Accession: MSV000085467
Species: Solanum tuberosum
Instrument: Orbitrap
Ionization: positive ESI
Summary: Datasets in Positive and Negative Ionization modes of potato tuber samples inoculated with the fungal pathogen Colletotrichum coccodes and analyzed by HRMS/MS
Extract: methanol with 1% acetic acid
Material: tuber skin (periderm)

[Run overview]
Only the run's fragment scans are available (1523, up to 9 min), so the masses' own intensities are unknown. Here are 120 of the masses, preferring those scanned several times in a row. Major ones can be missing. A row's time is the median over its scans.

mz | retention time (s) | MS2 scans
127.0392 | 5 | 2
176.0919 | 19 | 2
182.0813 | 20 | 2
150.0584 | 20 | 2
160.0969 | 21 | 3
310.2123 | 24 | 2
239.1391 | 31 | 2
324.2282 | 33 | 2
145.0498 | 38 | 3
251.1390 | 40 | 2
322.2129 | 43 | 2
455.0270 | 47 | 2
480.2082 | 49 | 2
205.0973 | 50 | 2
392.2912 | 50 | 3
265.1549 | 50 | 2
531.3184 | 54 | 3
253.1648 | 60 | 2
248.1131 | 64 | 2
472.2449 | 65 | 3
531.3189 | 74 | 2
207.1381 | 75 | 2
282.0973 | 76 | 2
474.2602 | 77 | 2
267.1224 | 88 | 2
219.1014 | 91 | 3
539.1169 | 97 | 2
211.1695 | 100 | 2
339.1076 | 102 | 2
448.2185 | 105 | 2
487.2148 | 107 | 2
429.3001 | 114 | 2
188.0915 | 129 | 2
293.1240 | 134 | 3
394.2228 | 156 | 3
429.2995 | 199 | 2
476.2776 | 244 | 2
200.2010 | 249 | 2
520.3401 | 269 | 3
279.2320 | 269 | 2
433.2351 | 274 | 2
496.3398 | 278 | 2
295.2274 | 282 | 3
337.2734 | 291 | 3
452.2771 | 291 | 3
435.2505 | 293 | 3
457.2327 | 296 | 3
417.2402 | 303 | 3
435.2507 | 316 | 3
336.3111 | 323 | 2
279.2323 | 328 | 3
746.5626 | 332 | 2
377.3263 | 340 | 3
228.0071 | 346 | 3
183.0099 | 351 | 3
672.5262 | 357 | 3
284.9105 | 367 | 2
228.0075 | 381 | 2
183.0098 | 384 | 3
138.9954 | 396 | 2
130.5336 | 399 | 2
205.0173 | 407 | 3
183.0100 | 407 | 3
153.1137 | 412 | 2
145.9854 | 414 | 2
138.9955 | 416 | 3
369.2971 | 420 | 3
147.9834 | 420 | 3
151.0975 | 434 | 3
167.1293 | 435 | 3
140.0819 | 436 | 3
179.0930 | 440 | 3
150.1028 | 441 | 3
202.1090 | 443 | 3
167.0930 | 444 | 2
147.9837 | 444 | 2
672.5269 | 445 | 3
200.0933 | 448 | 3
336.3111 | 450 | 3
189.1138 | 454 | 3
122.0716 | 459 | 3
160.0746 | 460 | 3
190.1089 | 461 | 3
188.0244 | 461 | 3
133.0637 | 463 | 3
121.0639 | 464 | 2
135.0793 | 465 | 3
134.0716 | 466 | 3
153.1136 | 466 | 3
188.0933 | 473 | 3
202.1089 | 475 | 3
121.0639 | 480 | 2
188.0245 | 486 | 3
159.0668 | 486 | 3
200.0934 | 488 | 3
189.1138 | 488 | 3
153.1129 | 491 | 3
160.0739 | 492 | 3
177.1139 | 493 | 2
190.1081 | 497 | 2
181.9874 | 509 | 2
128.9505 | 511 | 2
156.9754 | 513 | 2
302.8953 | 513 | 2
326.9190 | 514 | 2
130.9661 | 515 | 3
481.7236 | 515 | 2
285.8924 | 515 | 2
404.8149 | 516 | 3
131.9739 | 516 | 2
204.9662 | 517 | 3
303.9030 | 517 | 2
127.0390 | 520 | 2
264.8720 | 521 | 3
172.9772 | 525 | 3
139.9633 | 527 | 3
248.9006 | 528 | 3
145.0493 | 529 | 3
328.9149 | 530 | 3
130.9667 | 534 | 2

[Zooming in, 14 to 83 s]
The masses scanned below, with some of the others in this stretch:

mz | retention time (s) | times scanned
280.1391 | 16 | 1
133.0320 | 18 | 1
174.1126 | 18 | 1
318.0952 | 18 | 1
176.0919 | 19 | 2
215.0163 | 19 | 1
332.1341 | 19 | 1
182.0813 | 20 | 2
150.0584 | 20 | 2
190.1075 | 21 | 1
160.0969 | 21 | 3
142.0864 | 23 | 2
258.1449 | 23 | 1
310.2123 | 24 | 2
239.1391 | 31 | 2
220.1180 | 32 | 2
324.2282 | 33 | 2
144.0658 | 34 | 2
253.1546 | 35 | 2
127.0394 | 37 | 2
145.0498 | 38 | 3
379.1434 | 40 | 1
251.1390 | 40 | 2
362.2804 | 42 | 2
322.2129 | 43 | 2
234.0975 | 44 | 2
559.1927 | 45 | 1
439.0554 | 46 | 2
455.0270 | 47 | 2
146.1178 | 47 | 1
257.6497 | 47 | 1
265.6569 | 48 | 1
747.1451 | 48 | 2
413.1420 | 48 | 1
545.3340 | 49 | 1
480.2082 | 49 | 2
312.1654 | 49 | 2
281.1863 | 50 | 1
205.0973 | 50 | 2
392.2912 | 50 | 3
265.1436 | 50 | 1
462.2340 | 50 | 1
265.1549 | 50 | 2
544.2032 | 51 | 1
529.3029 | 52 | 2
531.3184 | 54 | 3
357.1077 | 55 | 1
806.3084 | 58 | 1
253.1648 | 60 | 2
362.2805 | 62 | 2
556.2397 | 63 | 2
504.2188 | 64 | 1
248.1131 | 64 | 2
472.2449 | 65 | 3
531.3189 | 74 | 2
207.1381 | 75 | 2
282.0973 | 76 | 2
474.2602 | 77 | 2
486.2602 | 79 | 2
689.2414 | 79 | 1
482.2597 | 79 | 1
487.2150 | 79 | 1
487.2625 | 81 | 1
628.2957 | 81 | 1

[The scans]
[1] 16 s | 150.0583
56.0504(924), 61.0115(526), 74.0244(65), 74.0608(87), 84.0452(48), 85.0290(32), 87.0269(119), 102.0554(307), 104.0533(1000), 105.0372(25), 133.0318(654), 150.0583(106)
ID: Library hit: Methionine; C5H11NO2S; [M+H]+; CSCCC(N)C(=O)O. Belongs to Organic acids and derivatives / Carboxylic acids and derivatives.
Peak assignments:
- m/z 150.0583 C5H12NO2S+ precursor
- m/z 133.0318 C5H9O2S+ loss of NH3
- m/z 105.0372 C4H9OS+ loss of CH3NO
- m/z 104.0533 C4H10NS+ loss of CH2O2
- m/z 102.0554 C4H8NO2+ loss of CH4S
- m/z 87.0269 C4H7S+ loss of CH5NO2
- m/z 85.0290 C4H5O2+
- m/z 84.0452 C4H6NO+
- m/z 74.0608 C3H8NO+ loss of C2H4OS
- m/z 74.0244 C2H4NO2+ loss of C3H8S
- m/z 61.0115 C2H5S+ loss of C3H7NO2
- m/z 56.0504 C3H6N+ loss of C2H6O2S

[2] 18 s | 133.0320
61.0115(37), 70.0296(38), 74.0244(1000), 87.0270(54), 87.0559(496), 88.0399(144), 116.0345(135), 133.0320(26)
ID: Elutes with scan 1, and the two masses fit one molecule, C5H11NO2S, as [M+H]+ there and [M+H-NH3]+ here. So this ion is probably C5H9O2S+.

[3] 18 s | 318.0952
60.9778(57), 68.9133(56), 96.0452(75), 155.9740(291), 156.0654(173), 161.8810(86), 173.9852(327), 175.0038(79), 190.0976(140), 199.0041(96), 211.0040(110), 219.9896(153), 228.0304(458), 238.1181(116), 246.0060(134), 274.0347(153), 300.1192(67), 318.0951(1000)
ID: Ion formula C11H21KNO7+; adduct and structure open. This ion alone may not settle the call.

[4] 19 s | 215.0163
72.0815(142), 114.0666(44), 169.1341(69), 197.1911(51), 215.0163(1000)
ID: Ion formula C6H8NaO7+; adduct and structure open. This ion alone may not settle the call.

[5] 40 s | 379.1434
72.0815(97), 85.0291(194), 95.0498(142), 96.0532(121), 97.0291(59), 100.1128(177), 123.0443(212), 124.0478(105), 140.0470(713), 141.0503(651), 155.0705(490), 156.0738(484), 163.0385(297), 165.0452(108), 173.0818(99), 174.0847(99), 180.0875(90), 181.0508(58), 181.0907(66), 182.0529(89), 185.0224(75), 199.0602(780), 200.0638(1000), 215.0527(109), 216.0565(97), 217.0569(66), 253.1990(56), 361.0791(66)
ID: Ion formula C15H24NO10+; adduct and structure open. (p = 0.91) Likely class: Tannins. The selected precursor is its M+1 isotope peak.

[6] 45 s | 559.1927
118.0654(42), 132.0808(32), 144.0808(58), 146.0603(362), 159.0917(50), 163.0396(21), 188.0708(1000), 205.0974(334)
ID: By mass alone: 144.0808 C10H10N+. Tentative formulas, best first: C27H31N2O11+ 0.24. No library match.

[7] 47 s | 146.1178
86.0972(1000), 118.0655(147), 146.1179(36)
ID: Ion formula C7H16NO2+; adduct and structure open. (p = 1.00). Likely class: Carboxylic acids and derivatives.
Peak assignments:
- m/z 146.1179 C7H16NO2+ precursor
- m/z 86.0972 C5H12N+ loss of C2H4O2

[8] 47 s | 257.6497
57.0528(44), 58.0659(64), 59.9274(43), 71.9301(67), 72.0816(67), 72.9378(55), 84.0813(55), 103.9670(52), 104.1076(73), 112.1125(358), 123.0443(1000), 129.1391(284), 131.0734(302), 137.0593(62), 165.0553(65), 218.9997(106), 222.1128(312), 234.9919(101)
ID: No confident formula. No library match.

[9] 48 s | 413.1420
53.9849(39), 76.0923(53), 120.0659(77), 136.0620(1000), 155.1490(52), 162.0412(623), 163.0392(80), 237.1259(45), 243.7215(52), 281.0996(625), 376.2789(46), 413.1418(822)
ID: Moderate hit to N6-Threonylcarbamoyladenosine, CC(O)C(NC(=O)Nc1ncnc2c1ncn2C1OC(CO)C(O)C1O)C(=O)O; C15H20N6O8 as [M+H]+. The formula is firmer than the structure. Compound class: Nucleosides, nucleotides, and analogues > Purine nucleosides.
Peak assignments:
- m/z 413.1418 C15H21N6O8+ precursor
- m/z 281.0996 C10H13N6O4+
- m/z 163.0392 C9H7O3+
- m/z 162.0412 C6H4N5O+
- m/z 136.0620 C5H6N5+
- m/z 120.0659 C4H10NO3+

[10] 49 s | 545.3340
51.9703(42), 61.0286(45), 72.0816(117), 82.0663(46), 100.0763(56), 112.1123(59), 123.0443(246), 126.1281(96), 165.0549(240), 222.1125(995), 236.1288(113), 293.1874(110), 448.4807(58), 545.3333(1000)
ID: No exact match. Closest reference: Kukoamine A, O=C(CCc1ccc(O)c(O)c1)NCCCNCCCCNCCCNC(=O)CCc1ccc(O)c(O)c1 ([M+H]+ 531.3177), shifted by +14.0157 (+CH2). Likely C29H44N4O6, observed as [M+H]+. Likely change: one more CH2 (methylated form or homolog). The formula is firmer than the structure.
Peak assignments:
- m/z 545.3333 C29H45N4O6+ precursor
- m/z 293.1874 C16H25N2O3+
- m/z 236.1288 C13H18NO3+
- m/z 222.1125 C12H16NO3+
- m/z 165.0549 C9H9O3+
- m/z 126.1281 C8H16N+
- m/z 123.0443 C7H7O2+
- m/z 112.1123 C7H14N+
- m/z 100.0763 C5H10NO+
- m/z 72.0816 C4H10N+

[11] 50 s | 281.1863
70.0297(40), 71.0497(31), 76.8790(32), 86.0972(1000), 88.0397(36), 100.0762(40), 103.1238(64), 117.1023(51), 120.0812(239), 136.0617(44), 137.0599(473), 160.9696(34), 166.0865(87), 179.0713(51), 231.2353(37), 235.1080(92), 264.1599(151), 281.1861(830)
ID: Likely formula C15H24N2O3 ([M+H]+, ion C15H25N2O3+). (p = 0.95). Likely class: Phenols.
Peak assignments:
- m/z 281.1861 C15H25N2O3+ precursor
- m/z 264.1599 C15H22NO3+ loss of NH3
- m/z 179.0713 C10H11O3+
- m/z 166.0865 C9H12NO2+
- m/z 137.0599 C8H9O2+
- m/z 120.0812 C8H10N+
- m/z 117.1023 C5H13N2O+
- m/z 103.1238 C5H15N2+
- m/z 100.0762 C5H10NO+
- m/z 86.0972 C5H12N+
- m/z 70.0297 C3H4NO+
Candidates for C15H24N2O3 [M+H]+, with the chance of each:
- COc1cc(CCC(=O)NCCCCCN)ccc1O (in silico): 0.21
- none of these: 0.79

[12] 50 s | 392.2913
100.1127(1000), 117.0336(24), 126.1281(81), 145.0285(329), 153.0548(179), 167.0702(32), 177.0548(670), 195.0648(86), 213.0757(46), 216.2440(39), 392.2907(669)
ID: Likely formula C22H37N3O3 ([M+H]+, ion C22H38N3O3+). (p = 0.97).
Peak assignments:
- m/z 392.2907 C22H38N3O3+ precursor
- m/z 177.0548 C10H9O3+
- m/z 153.0548 C8H9O3+
- m/z 145.0285 C9H5O2+
- m/z 126.1281 C8H16N+
- m/z 100.1127 C6H14N+
Candidates for C22H37N3O3 [M+H]+, with the chance of each:
- COc1cc(C=CC(=O)N(CCCCN(C)C)CCCCN(C)C)ccc1O (in silico): 0.21
- none of these: 0.79

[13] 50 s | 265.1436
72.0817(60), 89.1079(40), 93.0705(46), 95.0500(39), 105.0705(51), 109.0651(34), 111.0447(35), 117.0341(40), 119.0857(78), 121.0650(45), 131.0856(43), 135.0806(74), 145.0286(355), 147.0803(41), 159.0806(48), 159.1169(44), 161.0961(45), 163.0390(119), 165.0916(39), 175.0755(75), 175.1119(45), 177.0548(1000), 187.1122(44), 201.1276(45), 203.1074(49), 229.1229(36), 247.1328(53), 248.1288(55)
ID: Ion formula C15H21O4+; adduct and structure open. (p = 1.00).
Peak assignments:
- m/z 247.1328 C15H19O3+ loss of H2O
- m/z 203.1074 C13H15O2+ loss of C2H6O2
- m/z 201.1276 C14H17O+ loss of CH2O2 + H2O
- m/z 187.1122 C13H15O+ loss of C2H6O3
- m/z 177.0548 C10H9O3+ loss of C5H12O
- m/z 175.1119 C12H15O+ loss of C3H6O3
- m/z 175.0755 C11H11O2+ loss of C4H10O2
- m/z 163.0390 C9H7O3+
- m/z 161.0961 C11H13O+
- m/z 159.1169 C12H15+
- m/z 159.0806 C11H11O+
- m/z 147.0803 C10H11O+
- m/z 145.0286 C9H5O2+
- m/z 135.0806 C9H11O+
- m/z 131.0856 C10H11+
- m/z 121.0650 C8H9O+
- m/z 119.0857 C9H11+
- m/z 105.0705 C8H9+
- m/z 93.0705 C7H9+

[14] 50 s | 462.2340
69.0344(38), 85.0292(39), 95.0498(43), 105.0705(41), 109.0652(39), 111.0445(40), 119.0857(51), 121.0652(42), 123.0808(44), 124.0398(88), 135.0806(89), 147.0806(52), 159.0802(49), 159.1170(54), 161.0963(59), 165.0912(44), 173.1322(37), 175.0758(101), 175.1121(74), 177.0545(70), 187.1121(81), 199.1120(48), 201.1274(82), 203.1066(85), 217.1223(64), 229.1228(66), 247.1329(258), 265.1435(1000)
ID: Likely formula C21H32O10 ([M+NH4]+, ion C21H36NO10+). (p = 0.97). Likely class: Prenol lipids.
Peak assignments:
- m/z 265.1435 C15H21O4+
- m/z 247.1329 C15H19O3+
- m/z 229.1228 C15H17O2+
- m/z 217.1223 C14H17O2+
- m/z 203.1066 C13H15O2+
- m/z 201.1274 C14H17O+
- m/z 199.1120 C14H15O+
- m/z 187.1121 C13H15O+
- m/z 177.0545 C10H9O3+
- m/z 175.1121 C12H15O+
- m/z 175.0758 C11H11O2+
- m/z 165.0912 C10H13O2+
- m/z 161.0963 C11H13O+
- m/z 159.1170 C12H15+
- m/z 159.0802 C11H11O+
- m/z 147.0806 C10H11O+
- m/z 135.0806 C9H11O+
- m/z 123.0808 C8H11O+
- m/z 121.0652 C8H9O+
- m/z 119.0857 C9H11+
- m/z 105.0705 C8H9+
- m/z 95.0498 C6H7O+
Candidates for C21H32O10 [M+NH4]+, with the chance of each:
- dihydrophaseic acid 4-O-glucoside, CC(C=CC1(O)C2(C)COC1(C)CC(OC1OC(CO)C(O)C(O)C1O)C2)=CC(=O)O: 0.27
- CC1C2(OC3OC(CO)C(O)C(O)C3O)CC34CC(=O)OC3(CC(O)C4C)C1(C)CO2: 0.05
- none of these: 0.68

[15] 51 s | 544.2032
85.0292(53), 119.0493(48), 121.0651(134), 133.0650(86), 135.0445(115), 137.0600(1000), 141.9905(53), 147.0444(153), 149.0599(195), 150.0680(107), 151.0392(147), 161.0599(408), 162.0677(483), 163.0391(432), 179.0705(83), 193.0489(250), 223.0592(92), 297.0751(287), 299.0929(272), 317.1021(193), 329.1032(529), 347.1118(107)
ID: Likely formula C24H30O13 ([M+NH4]+, ion C24H34NO13+). (p = 0.99). Likely class: Lignan glycosides.
Peak assignments:
- m/z 347.1118 C18H19O7+
- m/z 317.1021 C17H17O6+
- m/z 299.0929 C17H15O5+
- m/z 297.0751 C17H13O5+
- m/z 179.0705 C10H11O3+
- m/z 163.0391 C9H7O3+
- m/z 162.0677 C10H10O2+•
- m/z 161.0599 C10H9O2+
- m/z 151.0392 C8H7O3+
- m/z 150.0680 C9H10O2+•
- m/z 149.0599 C9H9O2+
- m/z 147.0444 C9H7O2+
- m/z 137.0600 C8H9O2+
- m/z 135.0445 C8H7O2+
- m/z 133.0650 C9H9O+
- m/z 121.0651 C8H9O+
- m/z 119.0493 C8H7O+
- m/z 85.0292 C4H5O2+

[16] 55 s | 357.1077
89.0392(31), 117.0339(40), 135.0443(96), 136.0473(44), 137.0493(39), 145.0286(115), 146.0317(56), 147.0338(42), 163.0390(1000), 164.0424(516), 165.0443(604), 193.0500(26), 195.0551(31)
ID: Best ion formula, uncertain: C16H19O9+. The selected precursor is its M+2 isotope peak.

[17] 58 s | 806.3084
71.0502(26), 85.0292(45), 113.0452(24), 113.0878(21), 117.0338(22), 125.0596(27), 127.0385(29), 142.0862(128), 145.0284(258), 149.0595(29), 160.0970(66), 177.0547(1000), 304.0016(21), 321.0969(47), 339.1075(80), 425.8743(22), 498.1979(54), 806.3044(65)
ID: Best ion formula, uncertain: C35H52NO20+. (p = 0.77).
Peak assignments:
- m/z 806.3044 C35H52NO20+ precursor
- m/z 498.1979 C23H32NO11+
- m/z 339.1075 C16H19O8+
- m/z 321.0969 C16H17O7+
- m/z 177.0547 C10H9O3+
- m/z 160.0970 C7H14NO3+
- m/z 145.0284 C9H5O2+
- m/z 142.0862 C7H12NO2+
- m/z 85.0292 C4H5O2+

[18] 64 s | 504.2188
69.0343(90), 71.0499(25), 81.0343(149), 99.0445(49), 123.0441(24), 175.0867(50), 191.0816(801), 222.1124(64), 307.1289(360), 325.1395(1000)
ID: Best ion formula, uncertain: C21H34N3O11+. This ion alone may not settle the call. (p = 0.89).
Peak assignments:
- m/z 325.1395 C15H21N2O6+
- m/z 307.1289 C15H19N2O5+
- m/z 222.1124 C12H16NO3+
- m/z 191.0816 C10H11N2O2+
- m/z 175.0867 C10H11N2O+
- m/z 99.0445 C5H7O2+
- m/z 81.0343 C5H5O+
- m/z 69.0343 C4H5O+

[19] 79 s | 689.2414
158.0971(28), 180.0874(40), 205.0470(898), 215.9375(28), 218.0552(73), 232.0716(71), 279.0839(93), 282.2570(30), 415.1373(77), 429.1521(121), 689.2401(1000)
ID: Likely formula C32H42O15 ([M+Na]+, ion C32H42NaO15+). (p = 0.81).
Peak assignments:
- m/z 689.2401 C32H42NaO15+ precursor
- m/z 429.1521 C21H26NaO8+
- m/z 415.1373 C20H24NaO8+
- m/z 279.0839 C12H16NaO6+
- m/z 205.0470 C9H10NaO4+
Candidates for C32H42O15 [M+Na]+, with the chance of each:
- COc1cc(C(O)C(CO)Oc2c(OC)cc(C(O)C(CO)Oc3c(OC)cc(C(O)C(O)CO)cc3OC)cc2OC)ccc1O (in silico): 0.13
- none of these: 0.87

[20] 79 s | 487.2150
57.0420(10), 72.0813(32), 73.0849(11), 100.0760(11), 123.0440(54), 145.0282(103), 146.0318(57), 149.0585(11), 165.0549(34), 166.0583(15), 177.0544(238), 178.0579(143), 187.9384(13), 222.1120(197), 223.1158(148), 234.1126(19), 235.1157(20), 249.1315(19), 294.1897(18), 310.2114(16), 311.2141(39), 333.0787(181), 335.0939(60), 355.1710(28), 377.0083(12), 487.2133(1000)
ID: Best ion formula, uncertain: C21H36NaO11+.

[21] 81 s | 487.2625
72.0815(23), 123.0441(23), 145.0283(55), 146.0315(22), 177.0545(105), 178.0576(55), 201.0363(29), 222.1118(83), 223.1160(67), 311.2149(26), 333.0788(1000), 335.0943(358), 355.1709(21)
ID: Best ion formula, uncertain: C26H36N3O6+. The selected precursor is its M+1 isotope peak.

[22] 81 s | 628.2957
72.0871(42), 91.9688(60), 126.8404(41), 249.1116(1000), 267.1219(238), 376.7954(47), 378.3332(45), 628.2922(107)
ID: Likely formula C30H42O13 ([M+NH4]+, ion C30H46NO13+). A better scan would help confirm this. (p = 0.72).
Peak assignments:
- m/z 628.2922 C30H46NO13+ precursor
- m/z 249.1116 C14H17O4+

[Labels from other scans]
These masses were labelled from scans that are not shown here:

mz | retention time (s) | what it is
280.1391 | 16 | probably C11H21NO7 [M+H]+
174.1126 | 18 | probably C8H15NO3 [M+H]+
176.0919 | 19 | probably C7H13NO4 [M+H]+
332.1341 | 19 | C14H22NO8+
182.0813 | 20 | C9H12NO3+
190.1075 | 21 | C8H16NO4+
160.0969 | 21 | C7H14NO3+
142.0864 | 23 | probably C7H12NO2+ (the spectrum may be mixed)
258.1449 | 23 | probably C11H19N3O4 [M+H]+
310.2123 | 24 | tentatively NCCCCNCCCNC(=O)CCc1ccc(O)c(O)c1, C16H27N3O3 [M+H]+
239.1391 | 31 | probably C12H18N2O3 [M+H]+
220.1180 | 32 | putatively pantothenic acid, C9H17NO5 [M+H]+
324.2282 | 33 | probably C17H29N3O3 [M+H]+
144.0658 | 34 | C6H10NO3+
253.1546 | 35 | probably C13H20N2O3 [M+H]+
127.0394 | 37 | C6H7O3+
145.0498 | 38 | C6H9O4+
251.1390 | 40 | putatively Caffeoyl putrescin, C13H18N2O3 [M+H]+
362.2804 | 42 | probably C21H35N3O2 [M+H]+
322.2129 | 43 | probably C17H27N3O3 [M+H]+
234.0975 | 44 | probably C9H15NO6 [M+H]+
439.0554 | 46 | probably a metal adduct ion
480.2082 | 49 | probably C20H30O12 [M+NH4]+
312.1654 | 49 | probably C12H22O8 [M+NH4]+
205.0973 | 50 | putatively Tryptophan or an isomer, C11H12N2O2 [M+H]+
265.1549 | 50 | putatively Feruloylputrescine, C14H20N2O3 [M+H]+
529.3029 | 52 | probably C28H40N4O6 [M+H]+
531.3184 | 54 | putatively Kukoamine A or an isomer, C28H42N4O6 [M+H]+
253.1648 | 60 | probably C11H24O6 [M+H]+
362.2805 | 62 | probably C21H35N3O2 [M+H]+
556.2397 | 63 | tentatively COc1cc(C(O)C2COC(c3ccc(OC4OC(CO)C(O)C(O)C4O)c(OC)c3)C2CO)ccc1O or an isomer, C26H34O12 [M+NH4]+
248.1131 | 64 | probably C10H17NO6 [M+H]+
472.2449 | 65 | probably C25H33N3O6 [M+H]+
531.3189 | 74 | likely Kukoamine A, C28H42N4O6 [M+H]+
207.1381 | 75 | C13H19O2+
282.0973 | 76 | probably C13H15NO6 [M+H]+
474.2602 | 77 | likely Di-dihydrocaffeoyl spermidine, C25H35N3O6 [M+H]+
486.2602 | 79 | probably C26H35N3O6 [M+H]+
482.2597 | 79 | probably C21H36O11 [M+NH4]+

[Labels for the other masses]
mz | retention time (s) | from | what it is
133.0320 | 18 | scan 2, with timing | probably [M+H-NH3]+ of the molecule that gives 150.0584 (putatively Methionine)
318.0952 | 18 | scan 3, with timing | probably [M+K]+ of the molecule that gives 280.1391 (C11H21NO7)
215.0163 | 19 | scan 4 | probably C6H8NaO7+
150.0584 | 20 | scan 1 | putatively Methionine, C5H11NO2S [M+H]+
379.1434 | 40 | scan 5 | perhaps an isotope peak of C15H24NO10+
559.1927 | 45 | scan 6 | unknown
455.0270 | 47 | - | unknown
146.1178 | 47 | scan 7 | C7H16NO2+
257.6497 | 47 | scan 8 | unknown
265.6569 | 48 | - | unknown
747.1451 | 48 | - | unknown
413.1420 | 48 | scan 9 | tentatively N6-Threonylcarbamoyladenosine or an isomer, C15H20N6O8 [M+H]+
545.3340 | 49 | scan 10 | probably C29H44N4O6 [M+H]+
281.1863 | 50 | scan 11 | probably C15H24N2O3 [M+H]+
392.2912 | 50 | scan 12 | probably C22H37N3O3 [M+H]+
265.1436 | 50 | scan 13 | C15H21O4+
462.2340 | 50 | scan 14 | probably C21H32O10 [M+NH4]+
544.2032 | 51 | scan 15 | probably C24H30O13 [M+NH4]+
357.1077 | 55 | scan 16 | perhaps an isotope peak of C16H19O9+
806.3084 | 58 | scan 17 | tentatively C35H52NO20+
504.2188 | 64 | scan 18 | tentatively C21H34N3O11+
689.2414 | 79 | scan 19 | probably C32H42O15 [M+Na]+
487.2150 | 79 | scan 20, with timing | probably [M+Na]+ of the molecule that gives 482.2597 (C21H36O11)
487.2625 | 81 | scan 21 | perhaps an isotope peak of C26H36N3O6+
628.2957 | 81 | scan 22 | probably C30H42O13 [M+NH4]+

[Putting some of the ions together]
- At 16 s, 2 masses probably come from one molecule, C11H21NO7: 280.1391 [M+H]+ and 318.0952 [M+K]+.
- At 20 s, 2 masses probably come from one molecule, putatively Methionine (C5H11NO2S): 150.0584 [M+H]+ and 133.0320 [M+H-NH3]+.
- At 79 s, 2 masses probably come from one molecule, C21H36O11: 482.2597 [M+NH4]+ and 487.2150 [M+Na]+.